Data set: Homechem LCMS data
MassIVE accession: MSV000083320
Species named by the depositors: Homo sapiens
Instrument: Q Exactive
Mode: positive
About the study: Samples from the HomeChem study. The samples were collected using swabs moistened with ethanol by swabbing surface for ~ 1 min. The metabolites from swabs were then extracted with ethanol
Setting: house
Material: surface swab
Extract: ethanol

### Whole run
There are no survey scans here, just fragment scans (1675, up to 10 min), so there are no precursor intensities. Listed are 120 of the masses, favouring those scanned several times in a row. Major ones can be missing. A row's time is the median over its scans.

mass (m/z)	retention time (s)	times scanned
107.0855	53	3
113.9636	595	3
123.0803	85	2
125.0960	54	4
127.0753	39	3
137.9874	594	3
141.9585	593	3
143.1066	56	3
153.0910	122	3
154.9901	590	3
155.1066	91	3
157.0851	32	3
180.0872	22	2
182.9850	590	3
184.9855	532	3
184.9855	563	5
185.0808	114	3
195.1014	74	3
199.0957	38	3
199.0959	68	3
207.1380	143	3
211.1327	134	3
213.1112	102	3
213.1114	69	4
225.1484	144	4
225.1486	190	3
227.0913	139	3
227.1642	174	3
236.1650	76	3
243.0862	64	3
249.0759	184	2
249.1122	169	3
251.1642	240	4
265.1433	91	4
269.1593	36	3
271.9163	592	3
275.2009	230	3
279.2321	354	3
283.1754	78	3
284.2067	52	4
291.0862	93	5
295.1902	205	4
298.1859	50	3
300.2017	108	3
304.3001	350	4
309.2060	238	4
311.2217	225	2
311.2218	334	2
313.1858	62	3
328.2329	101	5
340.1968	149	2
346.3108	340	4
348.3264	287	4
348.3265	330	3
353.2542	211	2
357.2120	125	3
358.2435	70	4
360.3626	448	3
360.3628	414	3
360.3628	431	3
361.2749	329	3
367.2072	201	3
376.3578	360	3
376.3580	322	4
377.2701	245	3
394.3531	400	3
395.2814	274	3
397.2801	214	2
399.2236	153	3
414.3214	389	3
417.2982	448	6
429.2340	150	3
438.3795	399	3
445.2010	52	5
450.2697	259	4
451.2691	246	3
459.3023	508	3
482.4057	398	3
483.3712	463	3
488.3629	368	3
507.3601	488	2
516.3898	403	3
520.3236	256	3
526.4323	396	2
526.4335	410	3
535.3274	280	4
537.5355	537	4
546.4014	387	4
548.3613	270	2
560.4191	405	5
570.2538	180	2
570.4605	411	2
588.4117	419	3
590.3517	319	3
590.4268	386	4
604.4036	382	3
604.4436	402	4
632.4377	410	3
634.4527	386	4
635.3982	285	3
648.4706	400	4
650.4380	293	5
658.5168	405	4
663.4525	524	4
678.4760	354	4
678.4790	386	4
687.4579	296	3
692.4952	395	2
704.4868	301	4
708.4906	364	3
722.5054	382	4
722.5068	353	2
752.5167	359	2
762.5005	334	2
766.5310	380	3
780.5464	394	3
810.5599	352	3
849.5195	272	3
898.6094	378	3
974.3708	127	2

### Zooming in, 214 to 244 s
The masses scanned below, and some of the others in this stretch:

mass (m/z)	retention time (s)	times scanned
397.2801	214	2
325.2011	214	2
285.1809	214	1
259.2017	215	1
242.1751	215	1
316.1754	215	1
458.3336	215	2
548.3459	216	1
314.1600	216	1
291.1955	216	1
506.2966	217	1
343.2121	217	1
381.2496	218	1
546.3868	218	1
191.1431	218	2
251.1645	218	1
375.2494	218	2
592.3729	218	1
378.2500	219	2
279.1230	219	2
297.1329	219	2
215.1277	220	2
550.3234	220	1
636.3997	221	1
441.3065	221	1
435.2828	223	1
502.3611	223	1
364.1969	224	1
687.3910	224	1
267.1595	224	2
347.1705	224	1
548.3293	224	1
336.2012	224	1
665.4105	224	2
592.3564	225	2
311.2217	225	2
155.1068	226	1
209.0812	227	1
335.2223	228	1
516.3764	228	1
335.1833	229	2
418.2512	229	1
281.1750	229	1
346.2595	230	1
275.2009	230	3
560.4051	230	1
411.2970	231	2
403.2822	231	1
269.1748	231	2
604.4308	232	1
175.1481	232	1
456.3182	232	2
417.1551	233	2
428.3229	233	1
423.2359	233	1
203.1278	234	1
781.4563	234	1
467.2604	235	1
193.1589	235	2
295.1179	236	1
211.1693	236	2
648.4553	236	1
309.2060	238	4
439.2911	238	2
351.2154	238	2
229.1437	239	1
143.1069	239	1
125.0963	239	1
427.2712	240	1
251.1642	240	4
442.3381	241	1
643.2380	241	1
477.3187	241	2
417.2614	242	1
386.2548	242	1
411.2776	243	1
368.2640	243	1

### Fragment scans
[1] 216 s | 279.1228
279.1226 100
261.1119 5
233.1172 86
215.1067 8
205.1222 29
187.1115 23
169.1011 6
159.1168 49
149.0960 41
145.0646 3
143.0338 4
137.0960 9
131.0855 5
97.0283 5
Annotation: Level 3: related to the [M+H]+ ion of 8,9-epoxy-14-oxo-germacra-1,10E,4,5Z,7,11-trienolide, C=C1C(=O)OC2C=C(C)CCC=C(C=O)C3OC3C12, with +H2O (+18.0106 Da). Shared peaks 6, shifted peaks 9. Ion formula C15H19O5+. The formula is firmer than the structure.
Peaks:
131.0855: C10H11+
149.0960: C10H13O+
159.1168: C12H15+
169.1011: C13H13+
187.1115: C13H15O+
205.1222: C13H17O2+
215.1067: C14H15O2+
233.1172: C14H17O3+
261.1119: C15H17O4+
279.1226: C15H19O5+ (precursor)

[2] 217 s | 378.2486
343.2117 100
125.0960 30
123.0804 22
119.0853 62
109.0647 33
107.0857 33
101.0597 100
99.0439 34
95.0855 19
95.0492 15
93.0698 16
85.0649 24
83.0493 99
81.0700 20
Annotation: C18H36NO7+; most likely C18H32O7 as [M+NH4]+. No structure assigned.
Peaks:
81.0700: C6H9+
83.0493: C5H7O+
85.0649: C5H9O+
93.0698: C7H9+
95.0492: C6H7O+
95.0855: C7H11+
99.0439: C5H7O2+
101.0597: C5H9O2+
107.0857: C8H11+
109.0647: C7H9O+
119.0853: C9H11+
123.0804: C8H11O+
125.0960: C8H13O+
343.2117: C18H31O6+

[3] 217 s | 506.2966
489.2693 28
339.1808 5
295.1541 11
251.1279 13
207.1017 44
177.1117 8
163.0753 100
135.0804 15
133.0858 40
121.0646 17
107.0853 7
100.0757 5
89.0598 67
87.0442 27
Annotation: Ion formula probably C24H44NO10+.
Peaks:
87.0442: C4H7O2+
89.0598: C4H9O2+
107.0853: C8H11+
121.0646: C8H9O+
133.0858: C6H13O3+
135.0804: C9H11O+
163.0753: C10H11O2+
177.1117: C8H17O4+
207.1017: C12H15O3+
251.1279: C14H19O4+
489.2693: C24H41O10+

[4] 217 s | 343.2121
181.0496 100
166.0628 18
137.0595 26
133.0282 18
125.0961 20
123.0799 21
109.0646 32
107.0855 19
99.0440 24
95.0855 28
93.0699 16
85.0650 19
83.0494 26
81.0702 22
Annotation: Comes out with scan 2, and together they fit one molecule, C18H32O7, as [M+NH4]+ there and [M+H-H2O]+ here. So this ion is probably C18H31O6+.
Peaks:
81.0702: C6H9+
83.0494: C5H7O+
85.0650: C5H9O+
93.0699: C7H9+
95.0855: C7H11+
99.0440: C5H7O2+
107.0855: C8H11+
109.0646: C7H9O+
123.0799: C8H11O+
125.0961: C8H13O+
133.0282: C8H5O2+
137.0595: C8H9O2+
166.0628: C9H10O3+•
181.0496: C9H9O4+

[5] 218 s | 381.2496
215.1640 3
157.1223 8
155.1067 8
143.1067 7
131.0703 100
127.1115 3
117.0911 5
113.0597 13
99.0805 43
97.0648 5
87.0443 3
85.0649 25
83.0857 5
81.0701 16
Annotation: Low-mass fragments fit 157.1223 C9H17O2+, 155.1067 C9H15O2+, 143.1067 C8H15O2+, 131.0703 C6H11O3+, 117.0911 C6H13O2+, 113.0597 C6H9O2+, 99.0805 C6H11O+, 97.0648 C6H9O+, 85.0649 C5H9O+, 81.0701 C6H9+. Formula candidates: C18H37O8+ 0.20.

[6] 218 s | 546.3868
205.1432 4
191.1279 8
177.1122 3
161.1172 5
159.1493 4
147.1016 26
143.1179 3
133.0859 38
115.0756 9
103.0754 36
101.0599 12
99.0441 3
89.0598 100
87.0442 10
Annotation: Ion formula probably C25H56NO11+.
Peaks:
87.0442: C4H7O2+
89.0598: C4H9O2+
101.0599: C5H9O2+
103.0754: C5H11O2+
115.0756: C6H11O2+
133.0859: C6H13O3+
147.1016: C7H15O3+
161.1172: C8H17O3+
191.1279: C9H19O4+
Candidates for C25H52O11 [M+NH4]+, with the chance of each:
CCCCOCCOCCOCCOCCOCCOCCOCCOCCOCCOCCOC 0.24
not listed 0.76

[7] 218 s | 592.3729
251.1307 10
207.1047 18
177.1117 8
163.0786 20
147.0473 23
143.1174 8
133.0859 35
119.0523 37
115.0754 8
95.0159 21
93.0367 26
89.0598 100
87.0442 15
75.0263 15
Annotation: Low-mass fragments fit 133.0859 C6H13O3+, 115.0754 C6H11O2+, 89.0598 C4H9O2+, 87.0442 C4H7O2+. Commonly read as 133.0859 (polyethylene glycol unit), 89.0598 (polyethylene glycol unit), though other structures fit.

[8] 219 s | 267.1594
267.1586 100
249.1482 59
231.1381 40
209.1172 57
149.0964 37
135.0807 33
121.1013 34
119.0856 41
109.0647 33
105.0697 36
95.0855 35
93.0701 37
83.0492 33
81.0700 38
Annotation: Level 3: related to the [M+H-H2O]+ ion of Walleminone, C=C1CC(O)C(O)C(C)C(=O)CC2C1CC2(C)C, with +O2 (+31.9898 Da). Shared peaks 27, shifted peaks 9. Ion formula C15H23O4+. Treat the relationship as a lead only.
Peaks:
81.0700: C6H9+
83.0492: C5H7O+
93.0701: C7H9+
95.0855: C7H11+
105.0697: C8H9+
109.0647: C7H9O+
119.0856: C9H11+
121.1013: C9H13+
135.0807: C9H11O+
209.1172: C12H17O3+
231.1381: C15H19O2+
249.1482: C15H21O3+
267.1586: C15H23O4+ (precursor)

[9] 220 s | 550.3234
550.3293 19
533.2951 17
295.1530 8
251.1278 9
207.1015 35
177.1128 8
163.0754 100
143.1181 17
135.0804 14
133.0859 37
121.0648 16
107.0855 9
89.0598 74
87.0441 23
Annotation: Formula candidates: C27H44N5O7+ 0.64. Assuming C27H44N5O7+: peaks explained: 533.2951 C27H41N4O7+, 251.1278 C14H19O4+, 207.1015 C12H15O3+, 163.0754 C10H11O2+, 143.1181 C7H15N2O+, 135.0804 C9H11O+, 121.0648 C8H9O+, 107.0855 C8H11+, 87.0441 C4H7O2+.

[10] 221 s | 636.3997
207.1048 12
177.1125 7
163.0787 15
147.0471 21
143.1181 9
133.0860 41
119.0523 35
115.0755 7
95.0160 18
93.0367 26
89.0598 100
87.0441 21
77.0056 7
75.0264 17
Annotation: Low-mass fragments fit 143.1181 C7H15N2O+, 133.0860 C6H13O3+, 115.0755 C6H11O2+, 89.0598 C4H9O2+, 87.0441 C4H7O2+. Commonly read as 133.0860 (polyethylene glycol unit), 89.0598 (polyethylene glycol unit), though other structures fit.

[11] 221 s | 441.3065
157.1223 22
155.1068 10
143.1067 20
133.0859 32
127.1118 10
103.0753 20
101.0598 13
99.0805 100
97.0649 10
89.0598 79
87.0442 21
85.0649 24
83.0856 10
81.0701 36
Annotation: Ion formula probably C21H45O9+.
Peaks:
81.0701: C6H9+
83.0856: C6H11+
85.0649: C5H9O+
87.0442: C4H7O2+
89.0598: C4H9O2+
97.0649: C6H9O+
99.0805: C6H11O+
101.0598: C5H9O2+
103.0753: C5H11O2+
127.1118: C8H15O+
133.0859: C6H13O3+
143.1067: C8H15O2+
155.1068: C9H15O2+
157.1223: C9H17O2+

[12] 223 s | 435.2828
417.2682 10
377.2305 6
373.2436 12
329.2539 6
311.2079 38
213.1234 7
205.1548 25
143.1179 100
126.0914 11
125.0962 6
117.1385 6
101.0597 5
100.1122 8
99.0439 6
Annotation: Low-mass fragments fit 143.1179 C7H15N2O+, 126.0914 C7H12NO+, 125.0962 C8H13O+, 117.1385 C6H17N2+, 101.0597 C5H9O2+, 100.1122 C6H14N+, 99.0439 C5H7O2+.

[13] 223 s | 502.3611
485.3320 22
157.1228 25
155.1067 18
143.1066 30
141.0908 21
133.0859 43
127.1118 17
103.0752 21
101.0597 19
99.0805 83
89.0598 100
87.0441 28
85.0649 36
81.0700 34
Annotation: C23H52NO10+; most likely C23H48O10 as [M+NH4]+. No structure assigned. This scan alone may not settle the call.
Peaks:
81.0700: C6H9+
85.0649: C5H9O+
87.0441: C4H7O2+
89.0598: C4H9O2+
99.0805: C6H11O+
101.0597: C5H9O2+
103.0752: C5H11O2+
127.1118: C8H15O+
133.0859: C6H13O3+
141.0908: C8H13O2+
143.1066: C8H15O2+
155.1067: C9H15O2+
157.1228: C9H17O2+
485.3320: C23H49O10+
Candidates for C23H48O10 [M+NH4]+, with the chance of each:
CC(CO)OCC(C)OCC(C)OCC(C)OCC(C)OCCOCCOCCOCCO (in silico) 0.06
CC(O)COC(C)COC(C)COC(C)COC(C)COCCOCCOCCOCCO (in silico) 0.06
not listed 0.88

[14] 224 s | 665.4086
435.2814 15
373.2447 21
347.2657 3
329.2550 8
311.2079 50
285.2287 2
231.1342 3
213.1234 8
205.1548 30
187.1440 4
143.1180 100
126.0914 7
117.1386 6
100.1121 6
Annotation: Ion formula probably C29H57N6O11+.
Peaks:
100.1121: C6H14N+
117.1386: C6H17N2+
126.0914: C7H12NO+
143.1180: C7H15N2O+
205.1548: C9H21N2O3+
213.1234: C10H17N2O3+
329.2550: C16H33N4O3+
373.2447: C17H33N4O5+
435.2814: C19H39N4O7+

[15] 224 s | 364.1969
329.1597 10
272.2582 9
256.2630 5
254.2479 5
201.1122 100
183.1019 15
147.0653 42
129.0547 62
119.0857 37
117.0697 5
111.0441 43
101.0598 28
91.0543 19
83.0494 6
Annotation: Tentatively 6-[4-(5-carboxypentanoyloxy)butoxy]-6-oxohexanoic acid, O=C(O)CCCCC(=O)OCCCCOC(=O)CCCCC(=O)O (C16H26O8, [M+NH4]+). Likely class: Carboxylic acids and derivatives.
Peaks:
83.0494: C5H7O+
91.0543: C7H7+
101.0598: C5H9O2+
111.0441: C6H7O2+
117.0697: C9H9+
119.0857: C9H11+
129.0547: C6H9O3+
147.0653: C6H11O4+
183.1019: C10H15O3+
201.1122: C10H17O4+
329.1597: C16H25O7+
Candidates for C16H26O8 [M+NH4]+, with the chance of each:
6-[4-(5-carboxypentanoyloxy)butoxy]-6-oxohexanoic acid, O=C(O)CCCCC(=O)OCCCCOC(=O)CCCCC(=O)O 0.61
6-[3-(5-carboxypentanoyloxy)butoxy]-6-oxohexanoic acid, CC(CCOC(=O)CCCCC(=O)O)OC(=O)CCCCC(=O)O 0.15
not listed 0.24

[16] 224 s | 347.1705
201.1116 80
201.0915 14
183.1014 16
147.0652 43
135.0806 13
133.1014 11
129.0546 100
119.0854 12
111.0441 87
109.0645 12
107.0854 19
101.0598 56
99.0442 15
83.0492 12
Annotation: Comes out with scan 15, and the two masses fit one molecule, C16H26O8, as [M+NH4]+ there and [M+H]+ here. So this ion is probably C16H27O8+.
Peaks:
83.0492: C5H7O+
99.0442: C5H7O2+
101.0598: C5H9O2+
107.0854: C8H11+
109.0645: C7H9O+
111.0441: C6H7O2+
119.0854: C9H11+
129.0546: C6H9O3+
133.1014: C10H13+
135.0806: C9H11O+
147.0652: C6H11O4+
183.1014: C10H15O3+
201.0915: C13H13O2+
201.1116: C10H17O4+
Candidates for C16H26O8 [M+H]+, with the chance of each:
6-[4-(5-carboxypentanoyloxy)butoxy]-6-oxohexanoic acid, O=C(O)CCCCC(=O)OCCCCOC(=O)CCCCC(=O)O 0.42
6-[3-(5-carboxypentanoyloxy)butoxy]-6-oxohexanoic acid, CC(CCOC(=O)CCCCC(=O)O)OC(=O)CCCCC(=O)O 0.13
CC(COC(=O)CCCCC(=O)O)COC(=O)CCCCC(=O)O 0.05
not listed 0.40

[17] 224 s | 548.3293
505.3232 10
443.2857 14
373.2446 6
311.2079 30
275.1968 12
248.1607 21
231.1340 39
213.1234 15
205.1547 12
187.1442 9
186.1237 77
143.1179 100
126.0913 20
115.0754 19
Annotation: C24H46N5O9+; most likely C24H45N5O9 as [M+H]+. No structure assigned. Likely class: Carboxylic acids and derivatives.
Peaks:
115.0754: C6H11O2+
126.0913: C7H12NO+
143.1179: C7H15N2O+
186.1237: C8H16N3O2+
187.1442: C9H19N2O2+
205.1547: C9H21N2O3+
213.1234: C10H17N2O3+
231.1340: C10H19N2O4+
248.1607: C10H22N3O4+
275.1968: C13H27N2O4+
311.2079: C15H27N4O3+
373.2446: C17H33N4O5+
443.2857: C21H39N4O6+
505.3232: C23H45N4O8+

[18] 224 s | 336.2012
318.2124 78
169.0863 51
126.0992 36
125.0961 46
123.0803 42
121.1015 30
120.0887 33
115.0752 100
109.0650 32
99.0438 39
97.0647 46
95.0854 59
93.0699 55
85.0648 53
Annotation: Ion formula probably C15H30NO7+. This spectrum alone may not be enough to confirm it.
Peaks:
85.0648: C5H9O+
93.0699: C7H9+
95.0854: C7H11+
97.0647: C6H9O+
99.0438: C5H7O2+
109.0650: C7H9O+
115.0752: C6H11O2+
121.1015: C9H13+
123.0803: C8H11O+
125.0961: C8H13O+
169.0863: C9H13O3+

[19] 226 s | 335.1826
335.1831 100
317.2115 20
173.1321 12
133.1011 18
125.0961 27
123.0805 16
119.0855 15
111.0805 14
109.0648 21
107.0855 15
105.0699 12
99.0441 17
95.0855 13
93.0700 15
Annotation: C17H28NaO5+; most likely C17H28O5 as [M+Na]+. No structure assigned.
Peaks:
93.0700: C7H9+
95.0855: C7H11+
99.0441: C5H7O2+
105.0699: C8H9+
107.0855: C8H11+
109.0648: C7H9O+
111.0805: C7H11O+
119.0855: C9H11+
123.0805: C8H11O+
125.0961: C8H13O+
133.1011: C10H13+
173.1321: C13H17+
335.1831: C17H28NaO5+ (precursor)

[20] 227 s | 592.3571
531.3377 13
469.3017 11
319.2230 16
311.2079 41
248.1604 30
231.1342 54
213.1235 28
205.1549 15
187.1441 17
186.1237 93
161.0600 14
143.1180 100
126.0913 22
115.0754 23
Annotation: Ion formula probably C26H50N5O10+.
Peaks:
115.0754: C6H11O2+
126.0913: C7H12NO+
143.1180: C7H15N2O+
161.0600: C10H9O2+
186.1237: C8H16N3O2+
187.1441: C9H19N2O2+
205.1549: C9H21N2O3+
213.1235: C10H17N2O3+
231.1342: C10H19N2O4+
248.1604: C10H22N3O4+
319.2230: C15H31N2O5+
531.3377: C25H47N4O8+

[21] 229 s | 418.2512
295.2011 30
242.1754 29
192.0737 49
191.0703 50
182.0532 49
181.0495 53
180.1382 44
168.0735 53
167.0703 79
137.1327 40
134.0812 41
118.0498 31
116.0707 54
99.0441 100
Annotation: Low-mass fragments fit 137.1327 C10H17+, 134.0812 C5H12NO3+, 118.0498 C4H8NO3+, 116.0707 C5H10NO2+, 99.0441 C5H7O2+.

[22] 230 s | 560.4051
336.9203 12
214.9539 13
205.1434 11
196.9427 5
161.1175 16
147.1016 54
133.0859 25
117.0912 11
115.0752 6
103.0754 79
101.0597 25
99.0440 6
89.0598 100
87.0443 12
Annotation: Low-mass fragments fit 161.1175 C8H17O3+, 147.1016 C7H15O3+, 133.0859 C6H13O3+, 117.0912 C6H13O2+, 115.0752 C6H11O2+, 103.0754 C5H11O2+, 101.0597 C5H9O2+, 99.0440 C5H7O2+, 89.0598 C4H9O2+, 87.0443 C4H7O2+. Commonly read as 133.0859 (polyethylene glycol unit), 89.0598 (polyethylene glycol unit), though other structures fit. Formula candidates: C30H59NO6P+ 0.20.

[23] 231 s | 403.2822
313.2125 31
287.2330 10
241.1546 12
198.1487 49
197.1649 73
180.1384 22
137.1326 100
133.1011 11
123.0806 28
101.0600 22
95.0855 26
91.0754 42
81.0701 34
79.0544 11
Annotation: Low-mass fragments fit 137.1326 C10H17+, 133.1011 C10H13+, 123.0806 C8H11O+, 101.0600 C5H9O2+, 95.0855 C7H11+, 91.0754 C4H11O2+, 81.0701 C6H9+, 79.0544 C6H7+.

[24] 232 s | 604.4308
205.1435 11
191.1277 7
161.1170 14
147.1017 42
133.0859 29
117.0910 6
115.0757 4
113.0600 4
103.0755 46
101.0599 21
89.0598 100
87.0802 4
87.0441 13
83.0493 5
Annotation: Low-mass fragments fit 161.1170 C8H17O3+, 147.1017 C7H15O3+, 133.0859 C6H13O3+, 117.0910 C6H13O2+, 103.0755 C5H11O2+, 101.0599 C5H9O2+, 89.0598 C4H9O2+, 87.0441 C4H7O2+, 83.0493 C5H7O+. Commonly read as 133.0859 (polyethylene glycol unit), 89.0598 (polyethylene glycol unit), though other structures fit.

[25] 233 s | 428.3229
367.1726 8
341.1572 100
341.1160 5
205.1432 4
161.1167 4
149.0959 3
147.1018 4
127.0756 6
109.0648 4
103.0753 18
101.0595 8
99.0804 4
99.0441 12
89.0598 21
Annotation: Ion formula probably C20H46NO8+. This scan alone may not settle the call.

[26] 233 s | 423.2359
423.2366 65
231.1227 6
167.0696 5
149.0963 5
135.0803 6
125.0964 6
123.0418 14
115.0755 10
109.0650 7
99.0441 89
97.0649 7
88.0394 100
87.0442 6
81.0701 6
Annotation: Low-mass fragments fit 149.0963 C10H13O+, 135.0803 C9H11O+, 125.0964 C8H13O+, 115.0755 C6H11O2+, 109.0650 C7H9O+, 99.0441 C5H7O2+, 97.0649 C6H9O+, 88.0394 C3H6NO2+, 87.0442 C4H7O2+, 81.0701 C6H9+.

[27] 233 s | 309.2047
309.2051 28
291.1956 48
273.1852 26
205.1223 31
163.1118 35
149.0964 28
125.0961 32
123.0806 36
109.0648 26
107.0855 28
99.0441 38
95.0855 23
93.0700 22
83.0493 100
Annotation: Ion formula probably C18H29O4+. This scan alone may not settle the call.
Peaks:
83.0493: C5H7O+
93.0700: C7H9+
95.0855: C7H11+
99.0441: C5H7O2+
107.0855: C8H11+
109.0648: C7H9O+
123.0806: C8H11O+
125.0961: C8H13O+
149.0964: C10H13O+
163.1118: C11H15O+
205.1223: C13H17O2+
273.1852: C18H25O2+
291.1956: C18H27O3+
309.2051: C18H29O4+ (precursor)

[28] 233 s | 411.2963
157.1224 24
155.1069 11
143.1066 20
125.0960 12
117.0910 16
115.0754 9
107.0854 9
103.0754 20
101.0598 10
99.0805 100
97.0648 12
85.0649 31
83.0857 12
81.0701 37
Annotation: Ion formula probably C20H43O8+. This scan alone may not settle the call.
Peaks:
81.0701: C6H9+
83.0857: C6H11+
85.0649: C5H9O+
97.0648: C6H9O+
99.0805: C6H11O+
101.0598: C5H9O2+
103.0754: C5H11O2+
107.0854: C8H11+
115.0754: C6H11O2+
117.0910: C6H13O2+
125.0960: C8H13O+
143.1066: C8H15O2+
155.1069: C9H15O2+
157.1224: C9H17O2+

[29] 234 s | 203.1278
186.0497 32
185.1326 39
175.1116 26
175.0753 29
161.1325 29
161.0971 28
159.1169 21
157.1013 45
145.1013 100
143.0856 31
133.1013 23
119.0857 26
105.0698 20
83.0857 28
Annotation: Ion formula probably C10H19O4+. This scan alone may not settle the call.

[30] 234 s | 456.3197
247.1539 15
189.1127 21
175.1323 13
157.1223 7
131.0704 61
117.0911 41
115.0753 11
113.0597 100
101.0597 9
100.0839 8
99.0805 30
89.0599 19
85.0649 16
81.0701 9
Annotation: Low-mass fragments fit 157.1223 C9H17O2+, 131.0704 C6H11O3+, 117.0911 C6H13O2+, 115.0753 C6H11O2+, 113.0597 C6H9O2+, 101.0597 C5H9O2+, 99.0805 C6H11O+, 89.0599 C4H9O2+, 85.0649 C5H9O+, 81.0701 C6H9+. Commonly read as 89.0599 (polyethylene glycol unit), though other structures fit.

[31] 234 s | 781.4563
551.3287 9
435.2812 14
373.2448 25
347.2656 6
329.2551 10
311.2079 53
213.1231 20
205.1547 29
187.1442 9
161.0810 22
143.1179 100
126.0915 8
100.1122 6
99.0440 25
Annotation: Low-mass fragments fit 161.0810 C7H13O4+, 143.1179 C7H15N2O+, 126.0915 C7H12NO+, 100.1122 C6H14N+, 99.0440 C5H7O2+.

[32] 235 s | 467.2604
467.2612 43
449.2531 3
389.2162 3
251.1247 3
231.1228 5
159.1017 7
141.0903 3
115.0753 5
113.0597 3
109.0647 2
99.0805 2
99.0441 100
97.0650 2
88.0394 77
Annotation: Ion formula probably C23H40NaO8+. This scan alone may not settle the call.
Peaks:
99.0441: C5H7O2+
115.0753: C6H11O2+
159.1017: C8H15O3+
231.1228: C11H19O5+
467.2612: C23H40NaO8+ (precursor)

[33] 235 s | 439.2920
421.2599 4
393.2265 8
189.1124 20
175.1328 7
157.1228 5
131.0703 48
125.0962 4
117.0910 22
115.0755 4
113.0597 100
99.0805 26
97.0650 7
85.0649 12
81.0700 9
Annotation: Formula candidates: C22H39N4O5+ 0.58; C21H43O9+ 0.15. Top candidate: [M+H]+ of C22H38N4O5. Assuming C22H39N4O5+: fragments: 189.1124 C9H17O4+, 175.1328 C9H19O3+, 157.1228 C9H17O2+, 131.0703 C6H11O3+, 125.0962 C8H13O+, 117.0910 C6H13O2+, 115.0755 C6H11O2+, 113.0597 C6H9O2+, 99.0805 C6H11O+, 97.0650 C6H9O+, 85.0649 C5H9O+, 81.0700 C6H9+.

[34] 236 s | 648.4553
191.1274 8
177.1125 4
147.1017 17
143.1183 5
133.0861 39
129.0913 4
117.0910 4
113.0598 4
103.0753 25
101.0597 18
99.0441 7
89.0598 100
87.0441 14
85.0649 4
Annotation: C30H66NO13+; most likely C30H62O13 as [M+NH4]+. No structure assigned. Likely class: Organooxygen compounds.
Peaks:
85.0649: C5H9O+
87.0441: C4H7O2+
89.0598: C4H9O2+
99.0441: C5H7O2+
101.0597: C5H9O2+
103.0753: C5H11O2+
129.0913: C7H13O2+
133.0861: C6H13O3+
147.1017: C7H15O3+
191.1274: C9H19O4+

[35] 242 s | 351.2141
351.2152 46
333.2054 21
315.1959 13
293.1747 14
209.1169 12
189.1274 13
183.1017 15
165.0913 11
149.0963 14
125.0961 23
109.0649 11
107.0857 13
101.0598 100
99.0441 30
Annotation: Ion formula probably C18H32NaO5+. This spectrum alone may not be enough to confirm it.
Peaks:
99.0441: C5H7O2+
101.0598: C5H9O2+
107.0857: C8H11+
109.0649: C7H9O+
125.0961: C8H13O+
149.0963: C10H13O+
165.0913: C10H13O2+
183.1017: C10H15O3+
189.1274: C13H17O+
209.1169: C12H17O3+
351.2152: C18H32NaO5+ (precursor)

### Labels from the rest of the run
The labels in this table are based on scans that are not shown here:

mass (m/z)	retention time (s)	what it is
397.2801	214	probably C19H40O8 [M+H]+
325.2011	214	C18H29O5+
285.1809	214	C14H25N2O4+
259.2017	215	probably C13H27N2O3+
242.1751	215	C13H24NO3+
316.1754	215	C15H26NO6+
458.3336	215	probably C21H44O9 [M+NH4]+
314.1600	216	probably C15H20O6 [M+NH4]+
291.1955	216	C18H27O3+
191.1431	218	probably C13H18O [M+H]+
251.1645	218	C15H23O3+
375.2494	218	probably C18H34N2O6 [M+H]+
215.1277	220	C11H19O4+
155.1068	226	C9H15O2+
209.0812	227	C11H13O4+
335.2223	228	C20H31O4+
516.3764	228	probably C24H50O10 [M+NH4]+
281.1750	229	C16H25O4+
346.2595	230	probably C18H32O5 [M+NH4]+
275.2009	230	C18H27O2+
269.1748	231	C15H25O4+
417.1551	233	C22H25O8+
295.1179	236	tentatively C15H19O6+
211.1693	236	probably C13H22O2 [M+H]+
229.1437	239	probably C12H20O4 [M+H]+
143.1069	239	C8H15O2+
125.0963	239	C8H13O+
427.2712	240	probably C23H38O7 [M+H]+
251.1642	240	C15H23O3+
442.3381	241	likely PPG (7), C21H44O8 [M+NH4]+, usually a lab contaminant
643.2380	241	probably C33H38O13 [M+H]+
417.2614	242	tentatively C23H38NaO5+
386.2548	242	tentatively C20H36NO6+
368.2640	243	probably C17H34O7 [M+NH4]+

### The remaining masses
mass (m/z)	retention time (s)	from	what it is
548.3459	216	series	probably an ethoxylated polymer, one of a series 44.026 Da apart in neutral mass
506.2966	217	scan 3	tentatively C24H44NO10+
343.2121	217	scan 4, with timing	probably [M+H-H2O]+ of the molecule that gives 378.2500 (C18H32O7)
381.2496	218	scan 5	no label
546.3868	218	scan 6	tentatively C25H56NO11+
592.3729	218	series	probably an ethoxylated polymer, one of a series 44.026 Da apart in neutral mass
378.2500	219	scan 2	probably C18H32O7 [M+NH4]+
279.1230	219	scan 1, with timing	probably [M+H-H2O]+ of the molecule that gives 314.1600 (C15H20O6)
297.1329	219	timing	probably [M+H]+ of the molecule that gives 314.1600 (C15H20O6)
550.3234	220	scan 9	no label
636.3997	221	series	probably an ethoxylated polymer, one of a series 44.026 Da apart in neutral mass
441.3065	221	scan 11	tentatively C21H45O9+
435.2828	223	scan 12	no label
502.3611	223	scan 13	probably C23H48O10 [M+NH4]+
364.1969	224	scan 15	tentatively 6-[4-(5-carboxypentanoyloxy)butoxy]-6-oxohexanoic acid, C16H26O8 [M+NH4]+, usually a lab contaminant
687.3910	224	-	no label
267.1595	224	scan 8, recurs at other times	C15H23O4+ (perhaps background, or a peak's tail)
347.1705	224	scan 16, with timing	probably [M+H]+ of the molecule that gives 364.1969 (C16H26O8), usually a lab contaminant
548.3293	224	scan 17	probably C24H45N5O9 [M+H]+
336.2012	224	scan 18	tentatively C15H30NO7+
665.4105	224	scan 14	tentatively C29H57N6O11+
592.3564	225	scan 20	tentatively C26H50N5O10+
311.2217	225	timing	probably [M+H-H2O]+ of the molecule that gives 346.2595 (C18H32O5)
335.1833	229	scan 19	probably C17H28O5 [M+Na]+
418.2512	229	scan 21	no label
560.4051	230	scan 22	no label
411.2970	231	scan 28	tentatively C20H43O8+
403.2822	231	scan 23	no label
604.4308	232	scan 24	no label
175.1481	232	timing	probably [M+H-2H2O]+ of the molecule that gives 211.1693 (C13H22O2)
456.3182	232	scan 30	no label
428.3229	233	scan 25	tentatively C20H46NO8+
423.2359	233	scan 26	no label
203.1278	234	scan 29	tentatively C10H19O4+
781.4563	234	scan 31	no label
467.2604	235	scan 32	tentatively C23H40NaO8+
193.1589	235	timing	probably [M+H-H2O]+ of the molecule that gives 211.1693 (C13H22O2)
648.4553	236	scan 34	probably C30H62O13 [M+NH4]+
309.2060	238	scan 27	tentatively C18H29O4+
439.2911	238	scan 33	no label
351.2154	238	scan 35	tentatively C18H32NaO5+
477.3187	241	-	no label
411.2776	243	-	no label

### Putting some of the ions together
- At 216 s, 3 masses probably come from one molecule, C15H20O6: 314.1600 [M+NH4]+, 297.1329 [M+H]+ and 279.1230 [M+H-H2O]+.
- At 219 s, 2 masses probably come from one molecule, C18H32O7: 378.2500 [M+NH4]+ and 343.2121 [M+H-H2O]+.
- At 224 s, 2 masses probably come from one molecule, tentatively 6-[4-(5-carboxypentanoyloxy)butoxy]-6-oxohexanoic acid (C16H26O8), usually a lab contaminant: 364.1969 [M+NH4]+ and 347.1705 [M+H]+.
- At 230 s, 2 masses probably come from one molecule, C18H32O5: 346.2595 [M+NH4]+ and 311.2217 [M+H-H2O]+.
- At 236 s, 3 masses probably come from one molecule, C13H22O2: 211.1693 [M+H]+, 193.1589 [M+H-H2O]+ and 175.1481 [M+H-2H2O]+.